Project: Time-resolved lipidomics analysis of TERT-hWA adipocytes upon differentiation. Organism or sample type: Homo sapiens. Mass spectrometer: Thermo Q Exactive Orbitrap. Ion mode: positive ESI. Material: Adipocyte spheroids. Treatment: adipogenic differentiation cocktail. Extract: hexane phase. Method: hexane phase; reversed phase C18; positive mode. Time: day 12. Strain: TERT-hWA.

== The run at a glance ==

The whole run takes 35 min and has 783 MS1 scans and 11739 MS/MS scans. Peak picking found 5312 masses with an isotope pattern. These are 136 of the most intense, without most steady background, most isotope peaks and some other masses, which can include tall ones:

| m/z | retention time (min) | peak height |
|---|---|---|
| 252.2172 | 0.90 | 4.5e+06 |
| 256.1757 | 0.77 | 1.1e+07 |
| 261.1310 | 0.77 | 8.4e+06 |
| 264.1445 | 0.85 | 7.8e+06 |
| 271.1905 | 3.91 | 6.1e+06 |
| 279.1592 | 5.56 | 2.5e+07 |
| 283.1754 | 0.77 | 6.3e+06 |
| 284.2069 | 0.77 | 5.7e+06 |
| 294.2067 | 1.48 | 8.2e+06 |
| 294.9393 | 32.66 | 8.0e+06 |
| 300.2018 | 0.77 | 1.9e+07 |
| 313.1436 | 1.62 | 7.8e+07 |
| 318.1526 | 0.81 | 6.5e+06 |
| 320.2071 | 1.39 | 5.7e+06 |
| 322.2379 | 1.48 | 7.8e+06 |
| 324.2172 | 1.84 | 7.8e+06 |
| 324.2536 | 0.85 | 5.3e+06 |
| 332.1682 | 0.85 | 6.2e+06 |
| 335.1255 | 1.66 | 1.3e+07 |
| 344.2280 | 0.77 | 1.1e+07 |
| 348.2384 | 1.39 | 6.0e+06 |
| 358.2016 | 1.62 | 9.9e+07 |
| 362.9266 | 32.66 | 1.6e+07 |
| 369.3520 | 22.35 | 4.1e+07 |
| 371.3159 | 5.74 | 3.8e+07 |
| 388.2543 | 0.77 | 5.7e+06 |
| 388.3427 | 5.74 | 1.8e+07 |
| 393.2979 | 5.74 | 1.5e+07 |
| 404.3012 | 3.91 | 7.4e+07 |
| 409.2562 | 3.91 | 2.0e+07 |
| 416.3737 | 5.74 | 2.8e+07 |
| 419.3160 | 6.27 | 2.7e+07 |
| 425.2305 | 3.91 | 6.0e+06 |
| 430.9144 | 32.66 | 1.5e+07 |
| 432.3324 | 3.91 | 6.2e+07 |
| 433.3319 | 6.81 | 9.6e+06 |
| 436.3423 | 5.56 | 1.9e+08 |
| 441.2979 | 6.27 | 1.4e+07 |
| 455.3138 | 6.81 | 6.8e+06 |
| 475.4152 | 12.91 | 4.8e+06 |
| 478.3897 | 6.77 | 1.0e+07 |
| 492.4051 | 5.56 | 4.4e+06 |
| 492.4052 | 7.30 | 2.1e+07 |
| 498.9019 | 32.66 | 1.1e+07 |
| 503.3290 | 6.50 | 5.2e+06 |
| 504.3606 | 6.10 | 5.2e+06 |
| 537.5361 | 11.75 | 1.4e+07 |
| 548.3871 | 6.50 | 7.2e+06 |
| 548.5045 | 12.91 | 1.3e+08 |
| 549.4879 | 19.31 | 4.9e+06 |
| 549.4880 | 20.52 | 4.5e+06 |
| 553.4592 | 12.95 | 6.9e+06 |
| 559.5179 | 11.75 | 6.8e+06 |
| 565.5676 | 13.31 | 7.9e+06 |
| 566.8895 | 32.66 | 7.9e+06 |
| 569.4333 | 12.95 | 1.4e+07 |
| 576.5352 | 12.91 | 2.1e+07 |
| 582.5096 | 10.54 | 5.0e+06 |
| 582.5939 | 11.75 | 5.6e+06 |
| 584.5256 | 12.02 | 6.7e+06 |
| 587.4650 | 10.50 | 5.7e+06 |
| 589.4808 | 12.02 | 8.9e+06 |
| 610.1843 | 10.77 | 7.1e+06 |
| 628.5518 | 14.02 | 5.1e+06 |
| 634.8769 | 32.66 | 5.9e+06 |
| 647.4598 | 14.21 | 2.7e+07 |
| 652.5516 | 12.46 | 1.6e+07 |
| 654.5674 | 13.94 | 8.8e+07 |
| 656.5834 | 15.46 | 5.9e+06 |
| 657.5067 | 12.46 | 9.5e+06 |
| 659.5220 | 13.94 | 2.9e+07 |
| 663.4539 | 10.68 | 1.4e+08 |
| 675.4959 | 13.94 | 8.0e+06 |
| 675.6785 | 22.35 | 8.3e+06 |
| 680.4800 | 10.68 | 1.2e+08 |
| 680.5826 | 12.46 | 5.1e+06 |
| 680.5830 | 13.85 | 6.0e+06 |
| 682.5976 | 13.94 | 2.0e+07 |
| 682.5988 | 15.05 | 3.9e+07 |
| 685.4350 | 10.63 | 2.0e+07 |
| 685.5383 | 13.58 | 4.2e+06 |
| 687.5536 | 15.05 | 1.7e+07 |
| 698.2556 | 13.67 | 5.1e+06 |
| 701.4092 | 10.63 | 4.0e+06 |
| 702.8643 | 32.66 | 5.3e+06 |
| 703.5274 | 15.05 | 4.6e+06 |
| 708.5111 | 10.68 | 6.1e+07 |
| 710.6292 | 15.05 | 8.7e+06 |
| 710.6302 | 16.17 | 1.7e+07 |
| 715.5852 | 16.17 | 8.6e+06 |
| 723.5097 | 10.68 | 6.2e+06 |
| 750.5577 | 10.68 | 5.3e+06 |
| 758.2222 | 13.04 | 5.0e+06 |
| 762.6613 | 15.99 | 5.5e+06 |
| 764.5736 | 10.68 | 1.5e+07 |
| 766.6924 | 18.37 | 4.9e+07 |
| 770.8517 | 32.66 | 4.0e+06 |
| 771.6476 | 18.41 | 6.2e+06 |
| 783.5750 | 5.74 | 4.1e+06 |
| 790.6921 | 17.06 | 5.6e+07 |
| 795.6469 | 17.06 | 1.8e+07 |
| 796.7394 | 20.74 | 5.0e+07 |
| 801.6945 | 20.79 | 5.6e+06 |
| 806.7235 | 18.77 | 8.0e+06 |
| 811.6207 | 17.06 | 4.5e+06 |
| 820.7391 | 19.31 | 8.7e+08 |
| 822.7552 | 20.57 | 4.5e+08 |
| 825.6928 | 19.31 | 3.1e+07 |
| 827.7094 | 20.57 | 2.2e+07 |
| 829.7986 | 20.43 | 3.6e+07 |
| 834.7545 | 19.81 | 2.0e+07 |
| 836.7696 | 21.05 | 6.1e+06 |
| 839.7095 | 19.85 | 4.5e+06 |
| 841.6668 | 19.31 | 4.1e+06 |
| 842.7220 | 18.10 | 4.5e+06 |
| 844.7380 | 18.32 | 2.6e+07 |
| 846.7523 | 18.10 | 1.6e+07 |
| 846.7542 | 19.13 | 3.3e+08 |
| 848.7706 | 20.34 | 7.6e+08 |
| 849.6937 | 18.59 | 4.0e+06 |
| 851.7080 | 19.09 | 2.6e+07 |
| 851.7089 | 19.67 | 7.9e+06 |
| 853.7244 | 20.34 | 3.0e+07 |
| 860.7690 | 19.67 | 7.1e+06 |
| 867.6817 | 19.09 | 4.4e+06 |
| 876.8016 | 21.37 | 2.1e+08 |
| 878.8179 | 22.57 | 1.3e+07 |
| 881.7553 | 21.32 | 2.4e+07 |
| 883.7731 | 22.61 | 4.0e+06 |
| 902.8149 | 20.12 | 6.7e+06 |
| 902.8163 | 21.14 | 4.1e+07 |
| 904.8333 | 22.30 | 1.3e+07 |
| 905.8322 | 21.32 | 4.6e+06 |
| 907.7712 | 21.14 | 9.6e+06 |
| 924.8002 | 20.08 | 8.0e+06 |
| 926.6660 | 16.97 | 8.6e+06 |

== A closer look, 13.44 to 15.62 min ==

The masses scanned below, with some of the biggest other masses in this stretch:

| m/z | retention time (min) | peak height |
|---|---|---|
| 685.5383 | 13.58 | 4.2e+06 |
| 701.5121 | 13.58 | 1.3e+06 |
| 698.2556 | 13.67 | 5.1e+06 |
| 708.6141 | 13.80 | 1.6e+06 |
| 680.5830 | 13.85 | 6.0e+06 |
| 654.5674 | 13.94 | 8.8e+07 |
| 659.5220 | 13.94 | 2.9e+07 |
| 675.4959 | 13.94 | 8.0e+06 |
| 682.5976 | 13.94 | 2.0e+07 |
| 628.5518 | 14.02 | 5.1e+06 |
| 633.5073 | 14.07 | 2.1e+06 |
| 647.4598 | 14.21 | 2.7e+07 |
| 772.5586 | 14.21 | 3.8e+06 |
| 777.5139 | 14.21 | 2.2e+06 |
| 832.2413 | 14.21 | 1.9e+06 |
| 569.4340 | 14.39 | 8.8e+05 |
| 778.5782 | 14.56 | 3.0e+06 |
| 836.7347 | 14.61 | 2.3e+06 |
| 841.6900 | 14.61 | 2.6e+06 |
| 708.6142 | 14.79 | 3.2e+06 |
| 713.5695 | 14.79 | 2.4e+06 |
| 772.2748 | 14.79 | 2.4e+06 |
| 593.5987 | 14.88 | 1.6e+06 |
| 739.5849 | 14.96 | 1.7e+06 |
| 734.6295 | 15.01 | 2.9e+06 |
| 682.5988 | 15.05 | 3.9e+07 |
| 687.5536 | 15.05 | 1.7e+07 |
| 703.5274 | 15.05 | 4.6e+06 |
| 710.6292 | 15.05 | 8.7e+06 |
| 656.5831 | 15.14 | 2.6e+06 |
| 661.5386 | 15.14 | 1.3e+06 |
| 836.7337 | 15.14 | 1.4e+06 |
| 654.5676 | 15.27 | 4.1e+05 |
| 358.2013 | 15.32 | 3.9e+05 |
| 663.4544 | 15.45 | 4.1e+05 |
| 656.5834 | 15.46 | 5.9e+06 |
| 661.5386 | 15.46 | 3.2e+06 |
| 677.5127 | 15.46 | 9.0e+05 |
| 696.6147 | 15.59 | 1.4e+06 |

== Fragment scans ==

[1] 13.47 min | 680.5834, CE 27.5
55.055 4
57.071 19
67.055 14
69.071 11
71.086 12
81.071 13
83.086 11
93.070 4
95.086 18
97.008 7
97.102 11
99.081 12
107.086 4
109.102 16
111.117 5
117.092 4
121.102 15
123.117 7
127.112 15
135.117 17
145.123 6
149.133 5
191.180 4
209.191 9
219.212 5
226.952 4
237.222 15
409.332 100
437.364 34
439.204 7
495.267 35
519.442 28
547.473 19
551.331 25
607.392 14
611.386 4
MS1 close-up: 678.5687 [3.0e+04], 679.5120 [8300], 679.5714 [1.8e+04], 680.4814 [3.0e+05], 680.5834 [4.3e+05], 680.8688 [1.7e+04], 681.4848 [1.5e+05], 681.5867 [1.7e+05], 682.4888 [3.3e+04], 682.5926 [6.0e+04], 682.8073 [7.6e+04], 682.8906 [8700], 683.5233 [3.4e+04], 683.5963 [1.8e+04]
Lipid: TG 38:2 (C41H74O6, [M+NH4]+). Only the total of carbons and double bonds is known.
Fragment ions:
- 547.473 C35H63O4+
- 519.442 C33H59O4+
- 437.364 C27H49O4+
- 409.332 C25H45O4+
- 237.222 C16H29O+
- 219.212 C16H27+
- 209.191 C14H25O+
- 149.133 C11H17+
- 145.123 C8H17O2+
- 135.117 C10H15+
- 127.112 C8H15O+
- 123.117 C9H15+
- 121.102 C9H13+
- 117.092 C6H13O2+
- 111.117 C8H15+
- 109.102 C8H13+
- 107.086 C8H11+
- 99.081 C6H11O+
- 97.102 C7H13+
- 95.086 C7H11+
- 83.086 C6H11+
- 81.071 C6H9+
- 71.086 C5H11+
- 69.071 C5H9+
- 67.055 C5H7+
- 57.071 C4H9+
- 55.055 C4H7+

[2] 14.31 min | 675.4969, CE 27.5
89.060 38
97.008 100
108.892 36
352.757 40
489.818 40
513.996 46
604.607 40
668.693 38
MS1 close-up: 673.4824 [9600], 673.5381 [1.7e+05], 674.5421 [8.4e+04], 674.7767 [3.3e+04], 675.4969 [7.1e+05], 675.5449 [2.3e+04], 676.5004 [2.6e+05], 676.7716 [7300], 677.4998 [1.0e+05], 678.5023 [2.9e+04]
The ion is C39H72KO6+. This ion alone may not settle the call. Some main peaks are unassigned, so the spectrum may be mixed.

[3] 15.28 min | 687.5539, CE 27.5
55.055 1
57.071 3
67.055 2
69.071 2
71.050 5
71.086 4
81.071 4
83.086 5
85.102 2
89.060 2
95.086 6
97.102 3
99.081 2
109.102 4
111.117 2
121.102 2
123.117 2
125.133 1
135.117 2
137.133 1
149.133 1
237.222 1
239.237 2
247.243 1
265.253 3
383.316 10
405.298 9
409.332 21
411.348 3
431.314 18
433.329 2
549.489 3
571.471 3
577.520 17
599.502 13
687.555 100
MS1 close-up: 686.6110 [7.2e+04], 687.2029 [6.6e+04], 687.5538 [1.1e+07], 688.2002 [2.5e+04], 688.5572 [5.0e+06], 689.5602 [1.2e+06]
Likely formula C41H76O6 ([M+Na]+, ion C41H76NaO6+). Class: Glycerolipids.
Fragment ions:
- 687.555 C41H76NaO6+ precursor
- 599.502 C37H68NaO4+
- 571.471 C35H64NaO4+
- 433.329 C25H46NaO4+
- 431.314 C25H44NaO4+
- 405.298 C23H42NaO4+
- 265.253 C18H33O+
- 247.243 C18H31+
- 239.237 C16H31O+
- 149.133 C11H17+
- 137.133 C10H17+
- 135.117 C10H15+
- 123.117 C9H15+
- 121.102 C9H13+
- 111.117 C8H15+
- 109.102 C8H13+
- 99.081 C6H11O+
- 97.102 C7H13+
- 95.086 C7H11+
- 85.102 C6H13+
- 83.086 C6H11+
- 81.071 C6H9+
- 71.086 C5H11+
- 71.050 C4H7O+
- 69.071 C5H9+
- 67.055 C5H7+
- 57.071 C4H9+

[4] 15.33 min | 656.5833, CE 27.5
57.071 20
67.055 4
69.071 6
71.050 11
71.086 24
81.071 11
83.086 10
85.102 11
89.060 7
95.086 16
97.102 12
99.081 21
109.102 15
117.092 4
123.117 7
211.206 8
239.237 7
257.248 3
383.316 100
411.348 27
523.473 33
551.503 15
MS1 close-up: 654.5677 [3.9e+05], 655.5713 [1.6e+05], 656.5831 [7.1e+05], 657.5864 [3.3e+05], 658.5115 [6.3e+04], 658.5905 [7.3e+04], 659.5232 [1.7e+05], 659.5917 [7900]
Lipid: TG 36:0 (C39H74O6, [M+NH4]+).
Fragment ions:
- 523.473 C33H63O4+
- 411.348 C25H47O4+
- 383.316 C23H43O4+
- 239.237 C16H31O+
- 211.206 C14H27O+
- 123.117 C9H15+
- 117.092 C6H13O2+
- 109.102 C8H13+
- 99.081 C6H11O+
- 97.102 C7H13+
- 95.086 C7H11+
- 85.102 C6H13+
- 83.086 C6H11+
- 81.071 C6H9+
- 71.086 C5H11+
- 71.050 C4H7O+
- 69.071 C5H9+
- 57.071 C4H9+

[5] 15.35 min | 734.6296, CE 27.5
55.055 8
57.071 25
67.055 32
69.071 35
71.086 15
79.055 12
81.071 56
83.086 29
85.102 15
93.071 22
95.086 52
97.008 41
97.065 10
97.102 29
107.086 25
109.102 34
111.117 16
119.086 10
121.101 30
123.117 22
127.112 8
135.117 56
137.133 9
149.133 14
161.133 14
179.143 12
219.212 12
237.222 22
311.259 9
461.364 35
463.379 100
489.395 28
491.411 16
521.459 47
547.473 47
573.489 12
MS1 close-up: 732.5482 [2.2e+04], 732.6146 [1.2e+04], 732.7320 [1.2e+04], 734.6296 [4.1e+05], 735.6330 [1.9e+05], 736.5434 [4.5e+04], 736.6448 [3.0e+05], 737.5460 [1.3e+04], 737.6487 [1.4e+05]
[M+NH4]+ of TG 42:3, C45H80O6 (rule-based lipid annotation). Only the total of carbons and double bonds is known.
Fragment ions:
- 573.489 C37H65O4+
- 547.473 C35H63O4+
- 521.459 C33H61O4+
- 491.411 C31H55O4+
- 489.395 C31H53O4+
- 463.379 C29H51O4+
- 461.364 C29H49O4+
- 311.259 C19H35O3+
- 237.222 C16H29O+
- 219.212 C16H27+
- 179.143 C12H19O+
- 161.133 C12H17+
- 149.133 C11H17+
- 137.133 C10H17+
- 135.117 C10H15+
- 127.112 C8H15O+
- 123.117 C9H15+
- 121.101 C9H13+
- 119.086 C9H11+
- 111.117 C8H15+
- 109.102 C8H13+
- 107.086 C8H11+
- 97.102 C7H13+
- 97.065 C6H9O+
- 95.086 C7H11+
- 93.071 C7H9+
- 85.102 C6H13+
- 83.086 C6H11+
- 81.071 C6H9+
- 79.055 C6H7+
- 71.086 C5H11+
- 69.071 C5H9+
- 67.055 C5H7+
- 57.071 C4H9+
- 55.055 C4H7+

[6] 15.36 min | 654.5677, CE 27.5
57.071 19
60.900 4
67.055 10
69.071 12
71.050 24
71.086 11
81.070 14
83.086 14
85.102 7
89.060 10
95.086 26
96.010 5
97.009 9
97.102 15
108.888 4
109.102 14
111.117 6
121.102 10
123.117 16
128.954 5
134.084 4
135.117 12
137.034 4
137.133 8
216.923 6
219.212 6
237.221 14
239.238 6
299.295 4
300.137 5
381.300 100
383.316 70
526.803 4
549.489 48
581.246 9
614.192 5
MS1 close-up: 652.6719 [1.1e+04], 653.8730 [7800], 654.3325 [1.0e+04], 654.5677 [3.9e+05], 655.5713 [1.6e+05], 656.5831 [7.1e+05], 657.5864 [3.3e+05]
Likely formula C39H72O6 ([M+NH4]+, ion C39H76NO6+). Class: Glycerolipids.
Fragment ions:
- 549.489 C35H65O4+
- 383.316 C23H43O4+
- 381.300 C23H41O4+
- 299.295 C19H39O2+
- 239.238 C16H31O+
- 219.212 C16H27+
- 137.133 C10H17+
- 135.117 C10H15+
- 123.117 C9H15+
- 121.102 C9H13+
- 111.117 C8H15+
- 109.102 C8H13+
- 97.102 C7H13+
- 95.086 C7H11+
- 85.102 C6H13+
- 83.086 C6H11+
- 81.070 C6H9+
- 71.086 C5H11+
- 71.050 C4H7O+
- 69.071 C5H9+
- 67.055 C5H7+
- 57.071 C4H9+

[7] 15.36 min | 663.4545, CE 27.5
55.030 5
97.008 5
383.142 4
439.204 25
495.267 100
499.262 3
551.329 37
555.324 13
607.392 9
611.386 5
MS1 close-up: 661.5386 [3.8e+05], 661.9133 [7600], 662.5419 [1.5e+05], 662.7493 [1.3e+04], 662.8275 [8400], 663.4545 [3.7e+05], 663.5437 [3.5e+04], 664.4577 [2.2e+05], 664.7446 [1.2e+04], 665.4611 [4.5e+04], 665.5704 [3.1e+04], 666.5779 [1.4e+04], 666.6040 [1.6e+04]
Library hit: Tris(2,4-di-tert-butylphenyl)phosphate; C42H63O4P; [M+H]+; c1(C(C)(C)C)cc(C(C)(C)C)ccc1OP(=O)(Oc1ccc(C(C)(C)C)cc1C(C)(C)C)Oc1ccc(C(C)(C)C)cc1C(C)(C)C. Compound class: Organic phosphoric acids and derivatives.
Fragment ions:
- 607.392 C38H56O4P+
- 551.329 C34H48O4P+
- 495.267 C30H40O4P+
- 439.204 C26H32O4P+
- 383.142 C22H24O4P+

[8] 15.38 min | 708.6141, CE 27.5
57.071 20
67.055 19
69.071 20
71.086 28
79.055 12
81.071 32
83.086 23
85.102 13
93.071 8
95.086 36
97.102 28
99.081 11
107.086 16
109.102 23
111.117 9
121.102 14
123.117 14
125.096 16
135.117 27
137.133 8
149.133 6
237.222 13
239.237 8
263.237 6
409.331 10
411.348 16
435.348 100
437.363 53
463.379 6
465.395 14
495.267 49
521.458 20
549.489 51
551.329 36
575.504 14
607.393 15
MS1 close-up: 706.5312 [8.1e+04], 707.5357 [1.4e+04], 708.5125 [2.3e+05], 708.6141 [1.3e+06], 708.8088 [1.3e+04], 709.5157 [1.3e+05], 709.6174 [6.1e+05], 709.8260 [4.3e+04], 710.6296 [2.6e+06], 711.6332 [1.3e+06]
triacylglycerol; TG 40:2; C43H78O6; [M+NH4]+.
Fragment ions:
- 575.504 C37H67O4+
- 549.489 C35H65O4+
- 521.458 C33H61O4+
- 465.395 C29H53O4+
- 463.379 C29H51O4+
- 437.363 C27H49O4+
- 435.348 C27H47O4+
- 411.348 C25H47O4+
- 263.237 C18H31O+
- 239.237 C16H31O+
- 237.222 C16H29O+
- 149.133 C11H17+
- 137.133 C10H17+
- 135.117 C10H15+
- 125.096 C8H13O+
- 123.117 C9H15+
- 121.102 C9H13+
- 111.117 C8H15+
- 109.102 C8H13+
- 107.086 C8H11+
- 99.081 C6H11O+
- 97.102 C7H13+
- 95.086 C7H11+
- 93.071 C7H9+
- 85.102 C6H13+
- 83.086 C6H11+
- 81.071 C6H9+
- 79.055 C6H7+
- 71.086 C5H11+
- 69.071 C5H9+
- 67.055 C5H7+
- 57.071 C4H9+

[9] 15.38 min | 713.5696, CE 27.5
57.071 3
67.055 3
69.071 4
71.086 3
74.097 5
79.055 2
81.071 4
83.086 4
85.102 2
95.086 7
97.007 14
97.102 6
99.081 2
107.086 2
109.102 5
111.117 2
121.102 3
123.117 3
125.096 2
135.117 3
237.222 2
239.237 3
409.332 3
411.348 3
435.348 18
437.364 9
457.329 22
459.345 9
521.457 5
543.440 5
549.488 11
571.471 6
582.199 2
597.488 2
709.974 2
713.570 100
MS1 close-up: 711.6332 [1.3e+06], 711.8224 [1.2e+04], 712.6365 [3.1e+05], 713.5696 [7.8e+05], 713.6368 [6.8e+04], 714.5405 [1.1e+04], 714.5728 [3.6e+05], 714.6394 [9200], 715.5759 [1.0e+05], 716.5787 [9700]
Appears at about the same time as scan 8, and together they fit one molecule, C43H78O6, as [M+NH4]+ there and [M+Na]+ here. That would make the ion C43H78NaO6+.
Fragment ions:
- 713.570 C43H78NaO6+ precursor
- 597.488 C37H66NaO4+
- 571.471 C35H64NaO4+
- 543.440 C33H60NaO4+
- 459.345 C27H48NaO4+
- 457.329 C27H46NaO4+
- 411.348 C25H47O4+
- 239.237 C16H31O+
- 237.222 C16H29O+
- 135.117 C10H15+
- 125.096 C8H13O+
- 123.117 C9H15+
- 121.102 C9H13+
- 111.117 C8H15+
- 109.102 C8H13+
- 107.086 C8H11+
- 99.081 C6H11O+
- 97.102 C7H13+
- 95.086 C7H11+
- 85.102 C6H13+
- 83.086 C6H11+
- 81.071 C6H9+
- 79.055 C6H7+
- 71.086 C5H11+
- 69.071 C5H9+
- 67.055 C5H7+
- 57.071 C4H9+

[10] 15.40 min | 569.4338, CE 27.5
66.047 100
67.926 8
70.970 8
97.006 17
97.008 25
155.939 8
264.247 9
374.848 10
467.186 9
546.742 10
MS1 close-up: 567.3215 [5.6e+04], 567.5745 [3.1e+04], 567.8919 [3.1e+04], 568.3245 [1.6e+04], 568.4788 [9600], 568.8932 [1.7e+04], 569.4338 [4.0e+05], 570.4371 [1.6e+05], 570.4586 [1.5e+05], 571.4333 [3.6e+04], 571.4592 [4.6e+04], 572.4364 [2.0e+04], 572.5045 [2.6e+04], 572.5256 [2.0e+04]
[M+K]+ of C35H62O3; probably Irganox 1076, CCCCCCCCCCCCCCCCCCOC(=O)CCc1cc(C(C)(C)C)c(O)c(C(C)(C)C)c1 or a near isomer. Class: Fatty Acyls. This ion alone may not settle the call.
Fragment ions:
- 97.006 C3H6KO+

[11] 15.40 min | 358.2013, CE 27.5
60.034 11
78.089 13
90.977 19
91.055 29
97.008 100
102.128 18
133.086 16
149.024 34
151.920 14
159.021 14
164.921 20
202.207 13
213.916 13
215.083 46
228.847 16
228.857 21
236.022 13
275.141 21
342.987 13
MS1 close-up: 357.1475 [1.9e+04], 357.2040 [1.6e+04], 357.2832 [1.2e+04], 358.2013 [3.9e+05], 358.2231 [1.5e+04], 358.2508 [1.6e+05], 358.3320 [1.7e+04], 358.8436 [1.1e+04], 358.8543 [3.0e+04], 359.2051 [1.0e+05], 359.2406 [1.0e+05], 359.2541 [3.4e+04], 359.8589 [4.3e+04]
Tentative composition C21H28NO4+. This scan alone may not settle the call. Some main peaks are unassigned, so the spectrum may be mixed.

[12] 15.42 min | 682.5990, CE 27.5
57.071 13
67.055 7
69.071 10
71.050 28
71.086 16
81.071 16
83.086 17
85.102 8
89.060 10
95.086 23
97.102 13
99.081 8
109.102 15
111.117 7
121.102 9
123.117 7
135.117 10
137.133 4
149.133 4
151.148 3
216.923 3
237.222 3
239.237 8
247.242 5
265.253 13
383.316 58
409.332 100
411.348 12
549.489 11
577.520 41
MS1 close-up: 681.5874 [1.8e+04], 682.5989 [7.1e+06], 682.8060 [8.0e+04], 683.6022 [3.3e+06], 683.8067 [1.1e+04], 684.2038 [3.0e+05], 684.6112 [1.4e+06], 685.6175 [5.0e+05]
Elutes with scan 3, and together they fit one molecule, C41H76O6, as [M+Na]+ there and [M+NH4]+ here. Level 3: TG 38:1 | C41H76O6 | [M+NH4]+.
Fragment ions:
- 577.520 C37H69O4+
- 549.489 C35H65O4+
- 411.348 C25H47O4+
- 409.332 C25H45O4+
- 383.316 C23H43O4+
- 265.253 C18H33O+
- 247.242 C18H31+
- 239.237 C16H31O+
- 149.133 C11H17+
- 135.117 C10H15+
- 123.117 C9H15+
- 121.102 C9H13+
- 111.117 C8H15+
- 109.102 C8H13+
- 99.081 C6H11O+
- 97.102 C7H13+
- 95.086 C7H11+
- 85.102 C6H13+
- 83.086 C6H11+
- 81.071 C6H9+
- 71.086 C5H11+
- 71.050 C4H7O+
- 69.071 C5H9+
- 67.055 C5H7+
- 57.071 C4H9+

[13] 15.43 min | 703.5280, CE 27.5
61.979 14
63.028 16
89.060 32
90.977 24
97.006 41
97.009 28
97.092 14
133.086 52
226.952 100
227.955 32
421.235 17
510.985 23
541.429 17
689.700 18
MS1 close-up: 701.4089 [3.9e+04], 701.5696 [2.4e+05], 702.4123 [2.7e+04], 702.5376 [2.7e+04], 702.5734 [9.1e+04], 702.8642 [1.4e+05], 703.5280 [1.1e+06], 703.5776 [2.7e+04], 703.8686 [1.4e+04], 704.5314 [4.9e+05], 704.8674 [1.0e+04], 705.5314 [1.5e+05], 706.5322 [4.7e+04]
Appears at about the same time as scan 12, and the two masses fit one molecule, C41H76O6, as [M+NH4]+ there and [M+K]+ here. That would make the ion C41H76KO6+.

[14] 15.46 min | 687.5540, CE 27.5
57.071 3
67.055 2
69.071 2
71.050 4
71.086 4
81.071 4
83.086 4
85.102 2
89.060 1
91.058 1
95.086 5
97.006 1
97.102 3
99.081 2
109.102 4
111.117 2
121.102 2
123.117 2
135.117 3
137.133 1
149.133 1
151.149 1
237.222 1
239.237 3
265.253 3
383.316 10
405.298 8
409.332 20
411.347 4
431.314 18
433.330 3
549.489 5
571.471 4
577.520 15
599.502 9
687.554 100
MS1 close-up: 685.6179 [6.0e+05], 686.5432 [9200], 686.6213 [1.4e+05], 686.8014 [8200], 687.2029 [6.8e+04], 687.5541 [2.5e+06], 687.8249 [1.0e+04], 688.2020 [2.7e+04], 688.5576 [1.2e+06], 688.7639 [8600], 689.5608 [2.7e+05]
Appears at about the same time as scan 12, and the two masses fit one molecule, C41H76O6, as [M+NH4]+ there and [M+Na]+ here. So this ion is probably C41H76NaO6+.
Fragment ions:
- 687.554 C41H76NaO6+ precursor
- 599.502 C37H68NaO4+
- 571.471 C35H64NaO4+
- 433.330 C25H46NaO4+
- 431.314 C25H44NaO4+
- 405.298 C23H42NaO4+
- 265.253 C18H33O+
- 239.237 C16H31O+
- 237.222 C16H29O+
- 151.149 C11H19+
- 149.133 C11H17+
- 137.133 C10H17+
- 135.117 C10H15+
- 123.117 C9H15+
- 121.102 C9H13+
- 111.117 C8H15+
- 109.102 C8H13+
- 99.081 C6H11O+
- 97.102 C7H13+
- 95.086 C7H11+
- 85.102 C6H13+
- 83.086 C6H11+
- 81.071 C6H9+
- 71.086 C5H11+
- 71.050 C4H7O+
- 69.071 C5H9+
- 67.055 C5H7+
- 57.071 C4H9+

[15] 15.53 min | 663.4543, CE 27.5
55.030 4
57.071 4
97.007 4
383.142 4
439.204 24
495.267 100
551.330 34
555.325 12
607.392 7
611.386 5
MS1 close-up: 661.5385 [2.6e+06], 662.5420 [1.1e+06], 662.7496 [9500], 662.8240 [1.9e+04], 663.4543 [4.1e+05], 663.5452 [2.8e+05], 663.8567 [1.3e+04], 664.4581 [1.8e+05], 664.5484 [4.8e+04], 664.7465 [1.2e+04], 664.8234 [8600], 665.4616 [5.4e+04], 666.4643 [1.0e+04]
Tris(2,4-di-tert-butylphenyl)phosphate, C42H63O4P, [M+H]+, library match (level 2). SMILES CC(C)(C)c1ccc(OP(=O)(Oc2ccc(C(C)(C)C)cc2C(C)(C)C)Oc2ccc(C(C)(C)C)cc2C(C)(C)C)c(C(C)(C)C)c1. Belongs to Organic phosphoric acids and derivatives.
Fragment ions:
- 607.392 C38H56O4P+
- 551.330 C34H48O4P+
- 495.267 C30H40O4P+
- 439.204 C26H32O4P+
- 383.142 C22H24O4P+

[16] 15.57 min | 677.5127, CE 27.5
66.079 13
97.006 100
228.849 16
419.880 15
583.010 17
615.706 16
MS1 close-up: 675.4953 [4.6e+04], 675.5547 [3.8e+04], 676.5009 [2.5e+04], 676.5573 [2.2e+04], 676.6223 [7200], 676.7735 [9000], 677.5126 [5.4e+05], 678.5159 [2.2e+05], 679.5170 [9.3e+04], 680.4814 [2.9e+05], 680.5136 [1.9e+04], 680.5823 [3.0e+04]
This mass peaks at the same time as that of scan 4, and together they fit one molecule, C39H74O6, as [M+NH4]+ there and [M+K]+ here. That would make the ion C39H74KO6+.
Fragment ions:
- 97.006 C3H6KO+

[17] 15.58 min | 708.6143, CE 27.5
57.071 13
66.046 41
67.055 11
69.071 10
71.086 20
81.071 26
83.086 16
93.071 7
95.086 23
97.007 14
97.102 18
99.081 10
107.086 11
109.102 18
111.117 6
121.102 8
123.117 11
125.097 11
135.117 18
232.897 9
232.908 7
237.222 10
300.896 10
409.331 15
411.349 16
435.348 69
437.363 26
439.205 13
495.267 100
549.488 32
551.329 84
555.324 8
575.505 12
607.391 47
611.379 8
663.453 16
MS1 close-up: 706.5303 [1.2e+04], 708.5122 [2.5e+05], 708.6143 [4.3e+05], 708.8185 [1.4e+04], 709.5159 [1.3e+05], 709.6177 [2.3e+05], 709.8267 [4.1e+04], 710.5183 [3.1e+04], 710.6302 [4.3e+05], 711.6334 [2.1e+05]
[M+NH4]+ of TG 40:2, C43H78O6 (rule-based lipid annotation). Only the total of carbons and double bonds is known.
Fragment ions:
- 575.505 C37H67O4+
- 549.488 C35H65O4+
- 435.348 C27H47O4+
- 411.349 C25H47O4+
- 237.222 C16H29O+
- 135.117 C10H15+
- 125.097 C8H13O+
- 123.117 C9H15+
- 121.102 C9H13+
- 111.117 C8H15+
- 109.102 C8H13+
- 107.086 C8H11+
- 99.081 C6H11O+
- 97.102 C7H13+
- 95.086 C7H11+
- 93.071 C7H9+
- 83.086 C6H11+
- 81.071 C6H9+
- 71.086 C5H11+
- 69.071 C5H9+
- 67.055 C5H7+
- 57.071 C4H9+

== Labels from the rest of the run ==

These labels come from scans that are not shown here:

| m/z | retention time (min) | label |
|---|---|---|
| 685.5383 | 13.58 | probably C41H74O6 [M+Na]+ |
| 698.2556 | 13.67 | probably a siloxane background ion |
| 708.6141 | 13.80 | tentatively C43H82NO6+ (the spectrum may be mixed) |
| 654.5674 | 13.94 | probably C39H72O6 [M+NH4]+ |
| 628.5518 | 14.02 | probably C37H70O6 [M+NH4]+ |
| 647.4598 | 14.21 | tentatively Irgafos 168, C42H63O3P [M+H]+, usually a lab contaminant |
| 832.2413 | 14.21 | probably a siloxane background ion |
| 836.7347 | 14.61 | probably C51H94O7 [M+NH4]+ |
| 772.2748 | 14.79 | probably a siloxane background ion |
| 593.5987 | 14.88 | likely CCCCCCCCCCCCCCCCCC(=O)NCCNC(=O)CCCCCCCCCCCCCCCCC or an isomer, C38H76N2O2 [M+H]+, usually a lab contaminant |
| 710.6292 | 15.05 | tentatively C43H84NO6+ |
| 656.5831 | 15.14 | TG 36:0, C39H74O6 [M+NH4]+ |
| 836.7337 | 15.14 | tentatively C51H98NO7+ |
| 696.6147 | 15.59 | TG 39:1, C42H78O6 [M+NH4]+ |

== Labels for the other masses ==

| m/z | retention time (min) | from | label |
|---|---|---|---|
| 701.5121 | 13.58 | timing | probably [M+K]+ of the molecule that gives 685.5383 (C41H74O6) |
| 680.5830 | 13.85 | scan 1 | TG 38:2, C41H74O6 [M+NH4]+ |
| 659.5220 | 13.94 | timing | probably [M+Na]+ of the molecule that gives 654.5674 (C39H72O6) |
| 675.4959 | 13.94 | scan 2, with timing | probably [M+K]+ of the molecule that gives 654.5674 (C39H72O6) |
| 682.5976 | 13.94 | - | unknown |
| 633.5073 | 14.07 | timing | probably [M+Na]+ of the molecule that gives 628.5518 (C37H70O6) |
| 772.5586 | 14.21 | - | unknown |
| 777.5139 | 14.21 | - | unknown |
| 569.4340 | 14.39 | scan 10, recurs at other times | likely Irganox 1076 or an isomer, C35H62O3 [M+K]+, usually a lab contaminant (perhaps background, or a peak's tail) |
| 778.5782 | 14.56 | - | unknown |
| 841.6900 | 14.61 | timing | probably [M+Na]+ of the molecule that gives 836.7347 (C51H94O7) |
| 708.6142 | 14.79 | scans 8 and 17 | TG 40:2, C43H78O6 [M+NH4]+ |
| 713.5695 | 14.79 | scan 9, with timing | probably [M+Na]+ of the molecule that gives 708.6142 (TG 40:2) |
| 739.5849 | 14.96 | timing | probably [M+Na]+ of the molecule that gives 734.6295 (TG 42:3) |
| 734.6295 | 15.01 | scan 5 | TG 42:3, C45H80O6 [M+NH4]+ |
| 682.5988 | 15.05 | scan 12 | TG 38:1, C41H76O6 [M+NH4]+ |
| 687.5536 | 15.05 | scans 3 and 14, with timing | probably [M+Na]+ of the molecule that gives 682.5988 (TG 38:1) |
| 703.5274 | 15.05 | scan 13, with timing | probably [M+K]+ of the molecule that gives 682.5988 (TG 38:1) |
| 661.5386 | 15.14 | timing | probably [M+Na]+ of the molecule that gives 656.5831 (TG 36:0) |
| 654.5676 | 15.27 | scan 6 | probably C39H72O6 [M+NH4]+ |
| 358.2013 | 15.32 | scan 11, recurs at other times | tentatively C21H28NO4+ (the spectrum may be mixed) (perhaps background, or a peak's tail) |
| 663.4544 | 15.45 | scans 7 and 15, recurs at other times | putatively Tris(2,4-di-tert-butylphenyl)phosphate, C42H63O4P [M+H]+, usually a lab contaminant (perhaps background, or a peak's tail) |
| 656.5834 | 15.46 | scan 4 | TG 36:0, C39H74O6 [M+NH4]+ |
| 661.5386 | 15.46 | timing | probably [M+Na]+ of the molecule that gives 656.5834 (TG 36:0) |
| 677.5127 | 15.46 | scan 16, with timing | probably [M+K]+ of the molecule that gives 656.5834 (TG 36:0) |

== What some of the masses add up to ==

- At 13.58 min, 2 masses probably come from one molecule, C41H74O6: 685.5383 [M+Na]+ and 701.5121 [M+K]+.
- At 13.94 min, 3 masses probably come from one molecule, C39H72O6: 654.5674 [M+NH4]+, 659.5220 [M+Na]+ and 675.4959 [M+K]+.
- At 14.02 min, 2 masses probably come from one molecule, C37H70O6: 628.5518 [M+NH4]+ and 633.5073 [M+Na]+.
- At 14.61 min, 2 masses probably come from one molecule, C51H94O7: 836.7347 [M+NH4]+ and 841.6900 [M+Na]+.
- At 14.79 min, 2 masses probably come from one molecule, TG 40:2 (C43H78O6): 708.6142 [M+NH4]+ and 713.5695 [M+Na]+.
- At 15.01 min, 2 masses probably come from one molecule, TG 42:3 (C45H80O6): 734.6295 [M+NH4]+ and 739.5849 [M+Na]+.
- At 15.05 min, 3 masses probably come from one molecule, TG 38:1 (C41H76O6): 682.5988 [M+NH4]+, 687.5536 [M+Na]+ and 703.5274 [M+K]+.
- At 15.14 min, 2 masses probably come from one molecule, TG 36:0 (C39H74O6): 656.5831 [M+NH4]+ and 661.5386 [M+Na]+.
- At 15.46 min, 3 masses probably come from one molecule, TG 36:0 (C39H74O6): 656.5834 [M+NH4]+, 661.5386 [M+Na]+ and 677.5127 [M+K]+.